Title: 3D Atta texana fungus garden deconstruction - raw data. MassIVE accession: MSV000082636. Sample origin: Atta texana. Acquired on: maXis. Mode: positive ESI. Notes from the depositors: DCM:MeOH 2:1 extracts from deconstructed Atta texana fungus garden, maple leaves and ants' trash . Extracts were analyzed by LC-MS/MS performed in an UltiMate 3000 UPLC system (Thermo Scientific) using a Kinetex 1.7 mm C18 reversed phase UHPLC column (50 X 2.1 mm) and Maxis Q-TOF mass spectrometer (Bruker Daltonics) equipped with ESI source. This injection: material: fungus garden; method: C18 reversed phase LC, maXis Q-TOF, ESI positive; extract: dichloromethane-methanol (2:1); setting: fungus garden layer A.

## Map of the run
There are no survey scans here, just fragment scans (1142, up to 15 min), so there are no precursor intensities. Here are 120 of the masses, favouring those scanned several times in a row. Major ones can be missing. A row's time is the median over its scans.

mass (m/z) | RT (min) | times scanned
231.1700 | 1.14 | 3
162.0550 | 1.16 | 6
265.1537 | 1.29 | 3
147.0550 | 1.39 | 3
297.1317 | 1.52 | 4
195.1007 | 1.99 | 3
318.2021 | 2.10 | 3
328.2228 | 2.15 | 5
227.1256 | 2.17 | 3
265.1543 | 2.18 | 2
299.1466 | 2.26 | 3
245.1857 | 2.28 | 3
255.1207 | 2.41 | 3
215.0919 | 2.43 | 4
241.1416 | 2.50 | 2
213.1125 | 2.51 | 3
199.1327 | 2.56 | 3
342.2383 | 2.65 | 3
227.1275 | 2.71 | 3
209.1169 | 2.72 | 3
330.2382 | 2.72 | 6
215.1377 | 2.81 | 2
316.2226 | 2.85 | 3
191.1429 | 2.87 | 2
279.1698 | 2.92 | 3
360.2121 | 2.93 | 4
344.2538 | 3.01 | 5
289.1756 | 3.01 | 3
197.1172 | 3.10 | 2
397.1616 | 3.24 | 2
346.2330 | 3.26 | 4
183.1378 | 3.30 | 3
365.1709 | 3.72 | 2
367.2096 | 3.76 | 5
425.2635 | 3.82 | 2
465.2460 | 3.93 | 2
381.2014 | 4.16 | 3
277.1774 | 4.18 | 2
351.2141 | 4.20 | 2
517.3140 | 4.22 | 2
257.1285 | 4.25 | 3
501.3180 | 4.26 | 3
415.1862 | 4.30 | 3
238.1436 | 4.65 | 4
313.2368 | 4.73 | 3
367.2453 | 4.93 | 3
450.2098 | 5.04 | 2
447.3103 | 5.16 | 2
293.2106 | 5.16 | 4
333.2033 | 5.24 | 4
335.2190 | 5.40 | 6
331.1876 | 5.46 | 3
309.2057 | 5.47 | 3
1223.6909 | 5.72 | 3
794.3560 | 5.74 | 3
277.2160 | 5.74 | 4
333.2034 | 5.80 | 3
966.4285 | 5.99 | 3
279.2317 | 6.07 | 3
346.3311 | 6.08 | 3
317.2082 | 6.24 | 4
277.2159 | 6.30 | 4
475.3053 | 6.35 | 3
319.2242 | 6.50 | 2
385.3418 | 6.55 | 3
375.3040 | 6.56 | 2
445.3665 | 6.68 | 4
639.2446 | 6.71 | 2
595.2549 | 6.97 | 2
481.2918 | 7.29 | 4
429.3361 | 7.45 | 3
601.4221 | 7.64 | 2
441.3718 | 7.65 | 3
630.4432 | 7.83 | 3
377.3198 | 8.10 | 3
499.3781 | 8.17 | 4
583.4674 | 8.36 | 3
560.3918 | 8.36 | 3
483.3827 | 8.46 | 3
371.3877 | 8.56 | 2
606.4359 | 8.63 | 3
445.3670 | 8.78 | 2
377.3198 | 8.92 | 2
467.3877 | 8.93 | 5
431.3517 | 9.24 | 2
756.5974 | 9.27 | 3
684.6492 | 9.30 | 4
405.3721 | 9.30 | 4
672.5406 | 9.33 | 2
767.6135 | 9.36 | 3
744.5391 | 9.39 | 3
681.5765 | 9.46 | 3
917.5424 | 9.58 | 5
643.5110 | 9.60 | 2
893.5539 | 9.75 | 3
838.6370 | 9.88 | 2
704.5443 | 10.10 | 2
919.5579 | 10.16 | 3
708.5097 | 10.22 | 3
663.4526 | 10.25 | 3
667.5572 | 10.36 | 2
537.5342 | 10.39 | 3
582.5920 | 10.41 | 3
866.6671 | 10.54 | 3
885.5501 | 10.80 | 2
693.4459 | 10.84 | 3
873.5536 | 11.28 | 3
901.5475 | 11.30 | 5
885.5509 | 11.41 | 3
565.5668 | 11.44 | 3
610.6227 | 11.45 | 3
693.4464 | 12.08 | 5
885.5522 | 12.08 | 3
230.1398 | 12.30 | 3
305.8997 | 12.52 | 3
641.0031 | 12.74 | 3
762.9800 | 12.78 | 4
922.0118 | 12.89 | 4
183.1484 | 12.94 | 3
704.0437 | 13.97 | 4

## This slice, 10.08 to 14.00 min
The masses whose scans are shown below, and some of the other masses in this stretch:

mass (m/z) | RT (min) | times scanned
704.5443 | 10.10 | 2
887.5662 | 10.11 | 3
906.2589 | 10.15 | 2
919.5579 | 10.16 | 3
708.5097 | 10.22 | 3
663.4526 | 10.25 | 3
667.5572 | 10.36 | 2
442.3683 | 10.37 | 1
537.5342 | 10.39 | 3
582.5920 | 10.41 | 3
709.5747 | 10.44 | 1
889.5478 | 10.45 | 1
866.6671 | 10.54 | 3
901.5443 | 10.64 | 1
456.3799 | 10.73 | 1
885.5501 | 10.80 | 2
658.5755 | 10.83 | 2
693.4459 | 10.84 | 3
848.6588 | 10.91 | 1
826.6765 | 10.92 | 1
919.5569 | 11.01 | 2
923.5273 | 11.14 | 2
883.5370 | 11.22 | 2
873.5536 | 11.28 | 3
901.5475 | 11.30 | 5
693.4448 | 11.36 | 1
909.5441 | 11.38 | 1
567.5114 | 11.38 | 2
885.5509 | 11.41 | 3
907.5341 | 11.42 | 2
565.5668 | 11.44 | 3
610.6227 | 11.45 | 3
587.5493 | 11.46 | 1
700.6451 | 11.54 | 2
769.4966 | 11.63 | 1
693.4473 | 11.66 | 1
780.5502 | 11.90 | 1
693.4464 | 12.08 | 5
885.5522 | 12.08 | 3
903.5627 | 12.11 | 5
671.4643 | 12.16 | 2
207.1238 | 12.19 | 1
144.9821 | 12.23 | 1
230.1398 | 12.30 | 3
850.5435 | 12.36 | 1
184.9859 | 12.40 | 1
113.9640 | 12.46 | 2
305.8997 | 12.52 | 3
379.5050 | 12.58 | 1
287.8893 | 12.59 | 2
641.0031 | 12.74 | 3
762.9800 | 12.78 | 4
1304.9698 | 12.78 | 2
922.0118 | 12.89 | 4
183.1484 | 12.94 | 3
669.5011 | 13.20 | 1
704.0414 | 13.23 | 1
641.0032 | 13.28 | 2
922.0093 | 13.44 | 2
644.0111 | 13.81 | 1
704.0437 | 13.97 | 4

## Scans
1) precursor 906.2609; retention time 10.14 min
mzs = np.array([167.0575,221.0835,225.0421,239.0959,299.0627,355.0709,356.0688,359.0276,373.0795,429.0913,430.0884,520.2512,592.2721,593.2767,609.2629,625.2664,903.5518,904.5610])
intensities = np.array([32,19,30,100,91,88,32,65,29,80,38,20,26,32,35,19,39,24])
Reads as siloxane background ion.

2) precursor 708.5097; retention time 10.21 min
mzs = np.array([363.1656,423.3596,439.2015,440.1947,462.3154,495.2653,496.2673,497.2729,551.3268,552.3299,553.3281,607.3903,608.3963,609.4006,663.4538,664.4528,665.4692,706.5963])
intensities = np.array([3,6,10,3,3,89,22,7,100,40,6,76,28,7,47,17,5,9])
Ranked ion formulas (unconfirmed): C37H76NO7P2+, score 0.17. Mass differences fit C2H7N to 663.4538.

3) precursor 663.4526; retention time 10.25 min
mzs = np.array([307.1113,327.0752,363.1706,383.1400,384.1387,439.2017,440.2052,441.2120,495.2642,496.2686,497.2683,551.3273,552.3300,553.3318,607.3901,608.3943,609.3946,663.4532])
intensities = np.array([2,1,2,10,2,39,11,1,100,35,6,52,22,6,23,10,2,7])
[M+H]+ of Tris(2,4-di-tert-butylphenyl)phosphate (C42H63O4P); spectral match. CC(C)(C)c1ccc(OP(=O)(Oc2ccc(C(C)(C)C)cc2C(C)(C)C)Oc2ccc(C(C)(C)C)cc2C(C)(C)C)c(C(C)(C)C)c1. Compound class: Organic phosphoric acids and derivatives.
Annotated peaks:
- 383.1400 C22H24O4P+
- 439.2017 C26H32O4P+
- 495.2642 C30H40O4P+ (loss of C12H24)
- 551.3273 C34H48O4P+ (loss of C8H16)
- 607.3901 C38H56O4P+ (loss of C4H8)
- 663.4532 C42H64O4P+ precursor

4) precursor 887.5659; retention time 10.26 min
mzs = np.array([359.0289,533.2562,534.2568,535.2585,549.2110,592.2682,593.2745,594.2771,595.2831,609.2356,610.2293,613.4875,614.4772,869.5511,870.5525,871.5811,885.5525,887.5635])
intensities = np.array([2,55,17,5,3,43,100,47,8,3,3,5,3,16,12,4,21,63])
C55H75N4O6+; most likely C55H74N4O6 as [M+H]+. No structure assigned. Likely class: Tetrapyrroles and derivatives.
Annotated peaks:
- 533.2562 C33H33N4O3+
- 592.2682 C37H38NO6+
- 593.2745 C35H37N4O5+
- 887.5635 C55H75N4O6+ precursor

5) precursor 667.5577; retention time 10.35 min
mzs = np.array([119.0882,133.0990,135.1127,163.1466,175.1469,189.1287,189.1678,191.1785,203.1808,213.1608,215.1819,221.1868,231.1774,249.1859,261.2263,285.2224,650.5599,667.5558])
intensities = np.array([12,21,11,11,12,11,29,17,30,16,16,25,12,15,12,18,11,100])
Small ions: 135.1127 C5H15N2O2+.

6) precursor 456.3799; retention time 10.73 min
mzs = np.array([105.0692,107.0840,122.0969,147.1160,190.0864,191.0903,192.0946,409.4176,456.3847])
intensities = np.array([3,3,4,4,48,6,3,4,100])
Ranked ion formulas (unconfirmed): C25H50N3O4+, score 0.27. Small ions: 147.1160 C11H15+, 122.0969 C8H12N+, 105.0692 C8H9+.

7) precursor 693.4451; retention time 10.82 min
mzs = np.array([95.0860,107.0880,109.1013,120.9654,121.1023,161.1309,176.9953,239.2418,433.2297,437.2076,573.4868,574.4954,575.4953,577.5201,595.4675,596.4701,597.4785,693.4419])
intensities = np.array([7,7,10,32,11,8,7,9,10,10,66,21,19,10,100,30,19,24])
Lipid PA 34:3 (C37H67O8P, [M+Na]+); chains and positions are not fixed.
Annotated peaks:
- 95.0860 C7H11+
- 109.1013 C8H13+
- 437.2076 C21H35NaO6P+
- 573.4868 C35H66NaO4+ (loss of C2HO4P)
- 595.4675 C37H64NaO4+ (loss of H3PO4)
- 693.4419 C37H67NaO8P+ precursor

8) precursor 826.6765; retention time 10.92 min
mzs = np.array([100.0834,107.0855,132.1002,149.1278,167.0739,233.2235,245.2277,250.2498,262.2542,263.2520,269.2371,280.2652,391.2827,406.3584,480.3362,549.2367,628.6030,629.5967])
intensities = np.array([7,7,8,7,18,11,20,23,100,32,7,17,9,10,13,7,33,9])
Tentative composition C48H92NO9+.

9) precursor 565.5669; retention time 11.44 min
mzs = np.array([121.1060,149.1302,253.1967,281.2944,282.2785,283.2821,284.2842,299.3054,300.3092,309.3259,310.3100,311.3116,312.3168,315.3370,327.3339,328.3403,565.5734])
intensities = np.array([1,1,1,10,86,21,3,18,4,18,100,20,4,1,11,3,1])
[M+H]+ of C36H72N2O2; probably N-[2-(hexadecanoylamino)ethyl]octadecanamide, CCCCCCCCCCCCCCCCCC(=O)NCCNC(=O)CCCCCCCCCCCCCCC or a near isomer. Likely class: Fatty Acyls.
Annotated peaks:
- 281.2944 C18H37N2+
- 282.2785 C18H36NO+
- 299.3054 C18H39N2O+
- 309.3259 C20H41N2+
- 310.3100 C20H40NO+

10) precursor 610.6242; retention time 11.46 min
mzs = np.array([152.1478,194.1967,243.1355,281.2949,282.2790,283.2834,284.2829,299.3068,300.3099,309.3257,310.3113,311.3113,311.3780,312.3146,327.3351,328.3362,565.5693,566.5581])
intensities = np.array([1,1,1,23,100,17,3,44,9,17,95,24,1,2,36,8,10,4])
Ranked ion formulas (unconfirmed): C38H80N3O2+, score 0.51. If right, neutral C38H79N3O2, [M+H]+. If C38H80N3O2+: fragments: 327.3351 C20H43N2O+, 310.3113 C20H40NO+, 309.3257 C20H41N2+, 299.3068 C18H39N2O+, 282.2790 C18H36NO+, 281.2949 C18H37N2+.

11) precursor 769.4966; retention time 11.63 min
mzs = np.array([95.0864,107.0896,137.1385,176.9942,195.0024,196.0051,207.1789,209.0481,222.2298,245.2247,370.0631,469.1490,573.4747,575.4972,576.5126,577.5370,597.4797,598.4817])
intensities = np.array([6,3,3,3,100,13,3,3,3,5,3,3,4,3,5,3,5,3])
C40H75NaO10P+; most likely C40H75O10P as [M+Na]+. No structure assigned. Likely class: Glycerophospholipids.
Annotated peaks:
- 95.0864 C7H11+
- 195.0024 C3H9NaO6P+

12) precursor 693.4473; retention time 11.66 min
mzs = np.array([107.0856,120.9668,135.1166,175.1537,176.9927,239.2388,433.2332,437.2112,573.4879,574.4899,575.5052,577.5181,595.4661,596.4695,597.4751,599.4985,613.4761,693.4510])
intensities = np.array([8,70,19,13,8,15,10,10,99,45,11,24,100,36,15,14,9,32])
Tentative composition C37H67NaO8P+. This scan alone may not settle the call.

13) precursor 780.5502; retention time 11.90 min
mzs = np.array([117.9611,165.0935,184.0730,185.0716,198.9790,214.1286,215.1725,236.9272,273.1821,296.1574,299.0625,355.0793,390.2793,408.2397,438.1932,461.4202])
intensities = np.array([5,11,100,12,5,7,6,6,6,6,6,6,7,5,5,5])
phosphatidylcholine; PC 36:5; C44H78NO8P; [M+H]+.
Annotated peaks:
- 184.0730 C5H15NO4P+
- 198.9790 C7H4O5P+
- 390.2793 C27H36NO+
- 461.4202 C27H57O5+

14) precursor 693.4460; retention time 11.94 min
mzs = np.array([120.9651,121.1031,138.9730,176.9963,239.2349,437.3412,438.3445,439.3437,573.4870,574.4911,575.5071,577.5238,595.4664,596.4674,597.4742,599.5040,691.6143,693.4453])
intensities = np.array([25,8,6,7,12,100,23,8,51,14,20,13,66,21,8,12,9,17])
The ion is C37H67NaO8P+.

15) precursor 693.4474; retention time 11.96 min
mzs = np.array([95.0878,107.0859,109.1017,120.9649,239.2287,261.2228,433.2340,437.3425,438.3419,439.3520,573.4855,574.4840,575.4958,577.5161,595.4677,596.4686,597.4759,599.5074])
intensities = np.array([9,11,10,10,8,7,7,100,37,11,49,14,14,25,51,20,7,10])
The ion is C37H67NaO8P+.

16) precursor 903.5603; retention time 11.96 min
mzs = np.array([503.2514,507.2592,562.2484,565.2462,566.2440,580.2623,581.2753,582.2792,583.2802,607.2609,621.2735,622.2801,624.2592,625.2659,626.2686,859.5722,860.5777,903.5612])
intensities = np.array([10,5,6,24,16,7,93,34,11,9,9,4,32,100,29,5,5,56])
Tentative composition C55H75N4O7+.
Annotated peaks:
- 507.2592 C28H35N4O5+
- 565.2462 C33H33N4O5+
- 581.2753 C34H37N4O5+
- 621.2735 C36H37N4O6+
- 622.2801 C38H40NO7+
- 624.2592 C35H36N4O7+•
- 625.2659 C35H37N4O7+
- 859.5722 C54H75N4O5+ (loss of CO2)
- 903.5612 C55H75N4O7+ precursor
Chance of each structure for C55H74N4O7 [M+H]+:
- CCC1=C(C)C2=NC1=CC1=C(C)C3=C(O)C(O)(C(=O)OC)C(=C4NC(=CC5=NC(=C2)C(C(C)=O)=C5C)C(C)C4CCC(=O)OCC=C(C)CCCC(C)CCCC(C)CCCC(C)C)C3=N1 0.16
- C=Cc1c(C)c2cc3nc(c4c5nc(cc6[nH]c(cc1[nH]2)c(C)c6CC)C(C)=C5C(=O)OC4(O)C(=O)OC)C(CCC(=O)OCC=C(C)CCCC(C)CCCC(C)CCCC(C)C)C3C 0.09
- not listed 0.75

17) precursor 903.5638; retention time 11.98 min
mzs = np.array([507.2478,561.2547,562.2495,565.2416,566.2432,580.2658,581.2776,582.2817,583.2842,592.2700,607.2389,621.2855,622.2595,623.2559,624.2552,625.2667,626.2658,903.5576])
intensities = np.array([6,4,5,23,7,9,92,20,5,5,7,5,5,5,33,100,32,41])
Tentative composition C55H75N4O7+.
Annotated peaks:
- 507.2478 C29H35N2O6+
- 565.2416 C33H33N4O5+
- 580.2658 C36H38NO6+
- 581.2776 C34H37N4O5+
- 592.2700 C37H38NO6+
- 621.2855 C39H41O7+
- 624.2552 C35H36N4O7+•
- 625.2667 C35H37N4O7+
- 903.5576 C55H75N4O7+ precursor
Chance of each structure for C55H74N4O7 [M+H]+:
- CCC1=C(C)C2=NC1=CC1=C(C)C3=C(O)C(O)(C(=O)OC)C(=C4NC(=CC5=NC(=C2)C(C(C)=O)=C5C)C(C)C4CCC(=O)OCC=C(C)CCCC(C)CCCC(C)CCCC(C)C)C3=N1 0.16
- C=Cc1c(C)c2cc3nc(c4c5nc(cc6[nH]c(cc1[nH]2)c(C)c6CC)C(C)=C5C(=O)OC4(O)C(=O)OC)C(CCC(=O)OCC=C(C)CCCC(C)CCCC(C)CCCC(C)C)C3C 0.09
- not listed 0.75

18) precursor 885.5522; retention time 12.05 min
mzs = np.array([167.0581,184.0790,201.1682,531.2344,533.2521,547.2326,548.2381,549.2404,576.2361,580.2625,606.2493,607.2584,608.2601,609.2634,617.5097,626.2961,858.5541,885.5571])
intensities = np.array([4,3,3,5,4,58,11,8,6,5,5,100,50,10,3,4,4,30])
C55H73N4O6+; most likely C55H72N4O6 as [M+H]+. No structure assigned.

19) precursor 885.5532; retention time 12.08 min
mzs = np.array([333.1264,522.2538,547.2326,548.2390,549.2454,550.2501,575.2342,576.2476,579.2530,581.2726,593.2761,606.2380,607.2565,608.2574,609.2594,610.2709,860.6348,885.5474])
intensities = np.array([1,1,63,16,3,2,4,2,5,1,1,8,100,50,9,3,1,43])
C55H73N4O6+; most likely C55H72N4O6 as [M+H]+. No structure assigned.
Annotated peaks:
- 547.2326 C33H31N4O4+
- 548.2390 C33H32N4O4+•
- 607.2565 C35H35N4O6+
- 885.5474 C55H73N4O6+ precursor

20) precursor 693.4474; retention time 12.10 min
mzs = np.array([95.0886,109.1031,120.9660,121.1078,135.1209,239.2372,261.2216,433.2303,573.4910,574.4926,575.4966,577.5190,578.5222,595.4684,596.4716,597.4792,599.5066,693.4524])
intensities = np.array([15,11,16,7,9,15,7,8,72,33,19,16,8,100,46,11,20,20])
The ion is C37H67NaO8P+. This scan alone may not settle the call.

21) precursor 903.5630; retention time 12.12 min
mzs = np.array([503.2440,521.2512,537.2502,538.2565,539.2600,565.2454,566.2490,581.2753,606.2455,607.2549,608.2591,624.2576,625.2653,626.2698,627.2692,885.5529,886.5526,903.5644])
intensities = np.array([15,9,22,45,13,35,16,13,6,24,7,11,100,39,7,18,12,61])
C55H75N4O7+; most likely C55H74N4O7 as [M+H]+. No structure assigned. Likely class: Tetrapyrroles and derivatives. This scan alone may not settle the call.
Annotated peaks:
- 521.2512 C31H37O7+
- 537.2502 C32H33N4O4+
- 565.2454 C33H33N4O5+
- 581.2753 C34H37N4O5+
- 606.2455 C37H36NO7+
- 607.2549 C35H35N4O6+
- 624.2576 C35H36N4O7+•
- 625.2653 C35H37N4O7+
- 885.5529 C55H73N4O6+ (loss of H2O)
- 903.5644 C55H75N4O7+ precursor
Chance of each structure for C55H74N4O7 [M+H]+:
- C=Cc1c(C)c2cc3nc(c4c5nc(cc6[nH]c(cc1[nH]2)c(C)c6CC)C(C)=C5C(=O)OC4(O)C(=O)OC)C(CCC(=O)OCC=C(C)CCCC(C)CCCC(C)CCCC(C)C)C3C 0.38
- not listed 0.62

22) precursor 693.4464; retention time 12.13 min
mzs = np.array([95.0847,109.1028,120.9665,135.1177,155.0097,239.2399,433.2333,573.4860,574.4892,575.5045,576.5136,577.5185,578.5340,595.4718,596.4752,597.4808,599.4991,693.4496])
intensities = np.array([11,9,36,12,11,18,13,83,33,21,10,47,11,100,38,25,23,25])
Likely the lipid PA 34:3 (C37H67O8P, [M+Na]+). This scan alone may not settle the call.
Annotated peaks:
- 95.0847 C7H11+
- 573.4860 C35H66NaO4+ (loss of C2HO4P)
- 595.4718 C37H64NaO4+ (loss of H3PO4)
- 693.4496 C37H67NaO8P+ precursor

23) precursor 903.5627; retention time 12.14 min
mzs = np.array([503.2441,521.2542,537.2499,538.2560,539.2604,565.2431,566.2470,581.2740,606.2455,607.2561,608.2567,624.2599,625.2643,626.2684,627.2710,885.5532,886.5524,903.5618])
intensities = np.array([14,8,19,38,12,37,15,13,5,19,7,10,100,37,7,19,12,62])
C55H75N4O7+; most likely C55H74N4O7 as [M+H]+. No structure assigned. Likely class: Tetrapyrroles and derivatives. This scan alone may not settle the call.
Annotated peaks:
- 537.2499 C32H33N4O4+
- 565.2431 C33H33N4O5+
- 581.2740 C34H37N4O5+
- 606.2455 C37H36NO7+
- 607.2561 C35H35N4O6+
- 624.2599 C35H36N4O7+•
- 625.2643 C35H37N4O7+
- 885.5532 C55H73N4O6+ (loss of H2O)
- 903.5618 C55H75N4O7+ precursor
Chance of each structure for C55H74N4O7 [M+H]+:
- C=Cc1c(C)c2cc3nc(c4c5nc(cc6[nH]c(cc1[nH]2)c(C)c6CC)C(C)=C5C(=O)OC4(O)C(=O)OC)C(CCC(=O)OCC=C(C)CCCC(C)CCCC(C)CCCC(C)C)C3C 0.38
- not listed 0.62

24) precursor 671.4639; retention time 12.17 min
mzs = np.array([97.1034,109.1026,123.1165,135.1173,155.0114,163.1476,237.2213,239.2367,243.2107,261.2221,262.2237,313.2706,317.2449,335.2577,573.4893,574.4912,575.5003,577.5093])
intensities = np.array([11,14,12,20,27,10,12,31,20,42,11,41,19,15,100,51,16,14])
C37H68O8P+; most likely C37H67O8P as [M+H]+. No structure assigned. Likely class: Glycerophospholipids.
Annotated peaks:
- 123.1165 C9H15+
- 135.1173 C10H15+
- 163.1476 C12H19+
- 237.2213 C16H29O+
- 239.2367 C16H31O+
- 243.2107 C18H27+
- 261.2221 C18H29O+
- 335.2577 C21H35O3+
- 573.4893 C37H65O4+ (loss of H3PO4)
- 575.5003 C37H67O4+ (loss of HO4P)

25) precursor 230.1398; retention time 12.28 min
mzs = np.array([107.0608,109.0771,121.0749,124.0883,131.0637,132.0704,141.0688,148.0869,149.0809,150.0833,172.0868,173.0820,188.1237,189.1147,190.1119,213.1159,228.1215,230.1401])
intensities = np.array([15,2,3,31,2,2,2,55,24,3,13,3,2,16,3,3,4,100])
The ion is C12H16N5+. This scan alone may not settle the call.
Annotated peaks:
- 107.0608 C6H7N2+ (loss of C6H9N3)
- 121.0749 C7H9N2+ (loss of C5H7N3)
- 148.0869 C8H10N3+ (loss of C4H6N2)
- 172.0868 C10H10N3+ (loss of C2H6N2)
- 173.0820 C9H9N4+ (loss of C3H7N)
- 230.1401 C12H16N5+ precursor

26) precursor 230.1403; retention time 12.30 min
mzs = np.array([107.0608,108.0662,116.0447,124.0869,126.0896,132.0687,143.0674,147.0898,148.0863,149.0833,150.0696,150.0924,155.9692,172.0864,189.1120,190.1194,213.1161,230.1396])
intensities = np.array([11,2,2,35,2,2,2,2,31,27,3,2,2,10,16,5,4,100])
The ion is C12H16N5+. Likely class: Diazines. This scan alone may not settle the call.
Annotated peaks:
- 107.0608 C6H7N2+ (loss of C6H9N3)
- 124.0869 C6H10N3+ (loss of C6H6N2)
- 148.0863 C8H10N3+ (loss of C4H6N2)
- 172.0864 C10H10N3+ (loss of C2H6N2)
- 230.1396 C12H16N5+ precursor

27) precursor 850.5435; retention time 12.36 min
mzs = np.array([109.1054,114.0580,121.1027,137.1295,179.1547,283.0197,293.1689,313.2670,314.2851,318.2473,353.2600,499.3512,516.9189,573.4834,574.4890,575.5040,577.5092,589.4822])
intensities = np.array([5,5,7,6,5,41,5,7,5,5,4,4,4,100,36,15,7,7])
[M+NH4]+ of PI 34:3, C43H77O13P (rule-based lipid annotation).
Annotated peaks:
- 283.0197 C8H12O9P+
- 314.2851 C22H36N+
- 575.5040 C37H67O4+
- 589.4822 C37H65O5+

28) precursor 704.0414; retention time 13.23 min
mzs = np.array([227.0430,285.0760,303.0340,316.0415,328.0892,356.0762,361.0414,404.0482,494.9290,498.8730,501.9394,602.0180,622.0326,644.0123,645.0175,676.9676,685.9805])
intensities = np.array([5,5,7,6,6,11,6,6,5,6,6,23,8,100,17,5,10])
C19H22ClF3N3O20+ fits the precursor's mass; [M+H]+ of C19H21ClF3N3O20. Structure not assigned.
Annotated peaks:
- 494.9290 C11H8ClO20+
- 644.0123 C18H18ClF3NO19+ (loss of CH4N2O)

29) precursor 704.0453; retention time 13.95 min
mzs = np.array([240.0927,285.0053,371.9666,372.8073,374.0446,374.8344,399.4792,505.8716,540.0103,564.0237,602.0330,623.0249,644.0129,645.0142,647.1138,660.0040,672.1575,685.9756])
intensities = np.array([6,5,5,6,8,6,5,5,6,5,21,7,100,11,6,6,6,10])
Formula only (level 4): C19H21ClF3N3O20, [M+H]+.
Annotated peaks:
- 240.0927 C14H11FN3+
- 644.0129 C18H18ClF3NO19+ (loss of CH4N2O)
- 660.0040 C18H18ClF3NO20+ (loss of CH4N2)

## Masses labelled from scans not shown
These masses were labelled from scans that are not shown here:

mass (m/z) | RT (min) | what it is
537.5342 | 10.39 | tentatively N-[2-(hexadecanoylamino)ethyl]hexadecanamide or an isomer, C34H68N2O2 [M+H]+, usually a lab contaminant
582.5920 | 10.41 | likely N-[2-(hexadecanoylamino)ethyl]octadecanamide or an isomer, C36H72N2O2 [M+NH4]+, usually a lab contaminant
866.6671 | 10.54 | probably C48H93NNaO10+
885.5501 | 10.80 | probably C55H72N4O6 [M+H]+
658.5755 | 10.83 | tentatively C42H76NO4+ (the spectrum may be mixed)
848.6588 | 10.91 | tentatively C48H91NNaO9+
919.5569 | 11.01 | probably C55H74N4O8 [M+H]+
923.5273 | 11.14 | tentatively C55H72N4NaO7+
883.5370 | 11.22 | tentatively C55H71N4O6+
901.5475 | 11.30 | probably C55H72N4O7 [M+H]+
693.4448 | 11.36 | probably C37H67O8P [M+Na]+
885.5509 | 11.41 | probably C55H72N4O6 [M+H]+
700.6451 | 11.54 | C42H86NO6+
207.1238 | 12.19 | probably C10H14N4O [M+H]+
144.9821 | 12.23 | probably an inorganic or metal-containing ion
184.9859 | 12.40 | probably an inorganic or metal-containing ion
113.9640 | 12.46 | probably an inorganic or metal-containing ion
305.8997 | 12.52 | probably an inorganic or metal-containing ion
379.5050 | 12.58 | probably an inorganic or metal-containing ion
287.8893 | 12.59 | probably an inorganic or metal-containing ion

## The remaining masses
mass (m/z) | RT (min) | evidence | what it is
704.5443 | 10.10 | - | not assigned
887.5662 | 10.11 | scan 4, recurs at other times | probably C55H74N4O6 [M+H]+ (perhaps background, or a peak's tail)
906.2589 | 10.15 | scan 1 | probably a siloxane background ion
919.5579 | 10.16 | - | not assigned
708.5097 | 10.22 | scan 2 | not assigned
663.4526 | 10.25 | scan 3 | putatively Tris(2,4-di-tert-butylphenyl)phosphate, C42H63O4P [M+H]+, usually a lab contaminant
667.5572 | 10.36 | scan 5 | not assigned
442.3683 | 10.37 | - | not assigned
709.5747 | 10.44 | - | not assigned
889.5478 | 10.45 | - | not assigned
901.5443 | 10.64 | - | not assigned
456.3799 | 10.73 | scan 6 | not assigned
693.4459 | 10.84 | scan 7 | PA 34:3, C37H67O8P [M+Na]+
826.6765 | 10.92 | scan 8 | tentatively C48H92NO9+
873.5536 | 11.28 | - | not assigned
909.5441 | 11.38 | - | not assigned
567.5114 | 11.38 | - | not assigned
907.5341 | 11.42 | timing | probably [M+Na]+ of the molecule that gives 885.5509 (C55H72N4O6)
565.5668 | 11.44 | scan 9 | likely N-[2-(hexadecanoylamino)ethyl]octadecanamide or an isomer, C36H72N2O2 [M+H]+, usually a lab contaminant
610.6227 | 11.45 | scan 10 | not assigned
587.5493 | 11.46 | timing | probably [M+Na]+ of the molecule that gives 565.5668 (likely N-[2-(hexadecanoylamino)ethyl]octadecanamide or an isomer), usually a lab contaminant
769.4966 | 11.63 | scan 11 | probably C40H75O10P [M+Na]+
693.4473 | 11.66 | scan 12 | tentatively C37H67NaO8P+
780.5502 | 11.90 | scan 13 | PC 36:5, C44H78NO8P [M+H]+
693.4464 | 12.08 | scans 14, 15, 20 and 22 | likely PA 34:3, C37H67O8P [M+Na]+
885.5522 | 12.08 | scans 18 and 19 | probably C55H72N4O6 [M+H]+
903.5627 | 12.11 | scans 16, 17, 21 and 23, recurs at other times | probably C55H74N4O7 [M+H]+ (perhaps background, or a peak's tail)
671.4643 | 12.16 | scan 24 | probably C37H67O8P [M+H]+
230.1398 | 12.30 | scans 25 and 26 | probably C12H16N5+
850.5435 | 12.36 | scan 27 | PI 34:3, C43H77O13P [M+NH4]+
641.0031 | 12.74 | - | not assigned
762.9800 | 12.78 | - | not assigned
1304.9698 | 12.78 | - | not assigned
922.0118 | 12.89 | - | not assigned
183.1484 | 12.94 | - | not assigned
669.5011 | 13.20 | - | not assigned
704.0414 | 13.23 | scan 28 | probably C19H21ClF3N3O20 [M+H]+
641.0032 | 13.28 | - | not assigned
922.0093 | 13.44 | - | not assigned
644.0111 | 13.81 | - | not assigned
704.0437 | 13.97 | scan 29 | probably C19H21ClF3N3O20 [M+H]+

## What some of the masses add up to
- At 11.41 min, 2 masses probably come from one molecule, C55H72N4O6: 885.5509 [M+H]+ and 907.5341 [M+Na]+.
- At 11.44 min, 2 masses probably come from one molecule, likely N-[2-(hexadecanoylamino)ethyl]octadecanamide or an isomer (C36H72N2O2), usually a lab contaminant: 565.5668 [M+H]+ and 587.5493 [M+Na]+.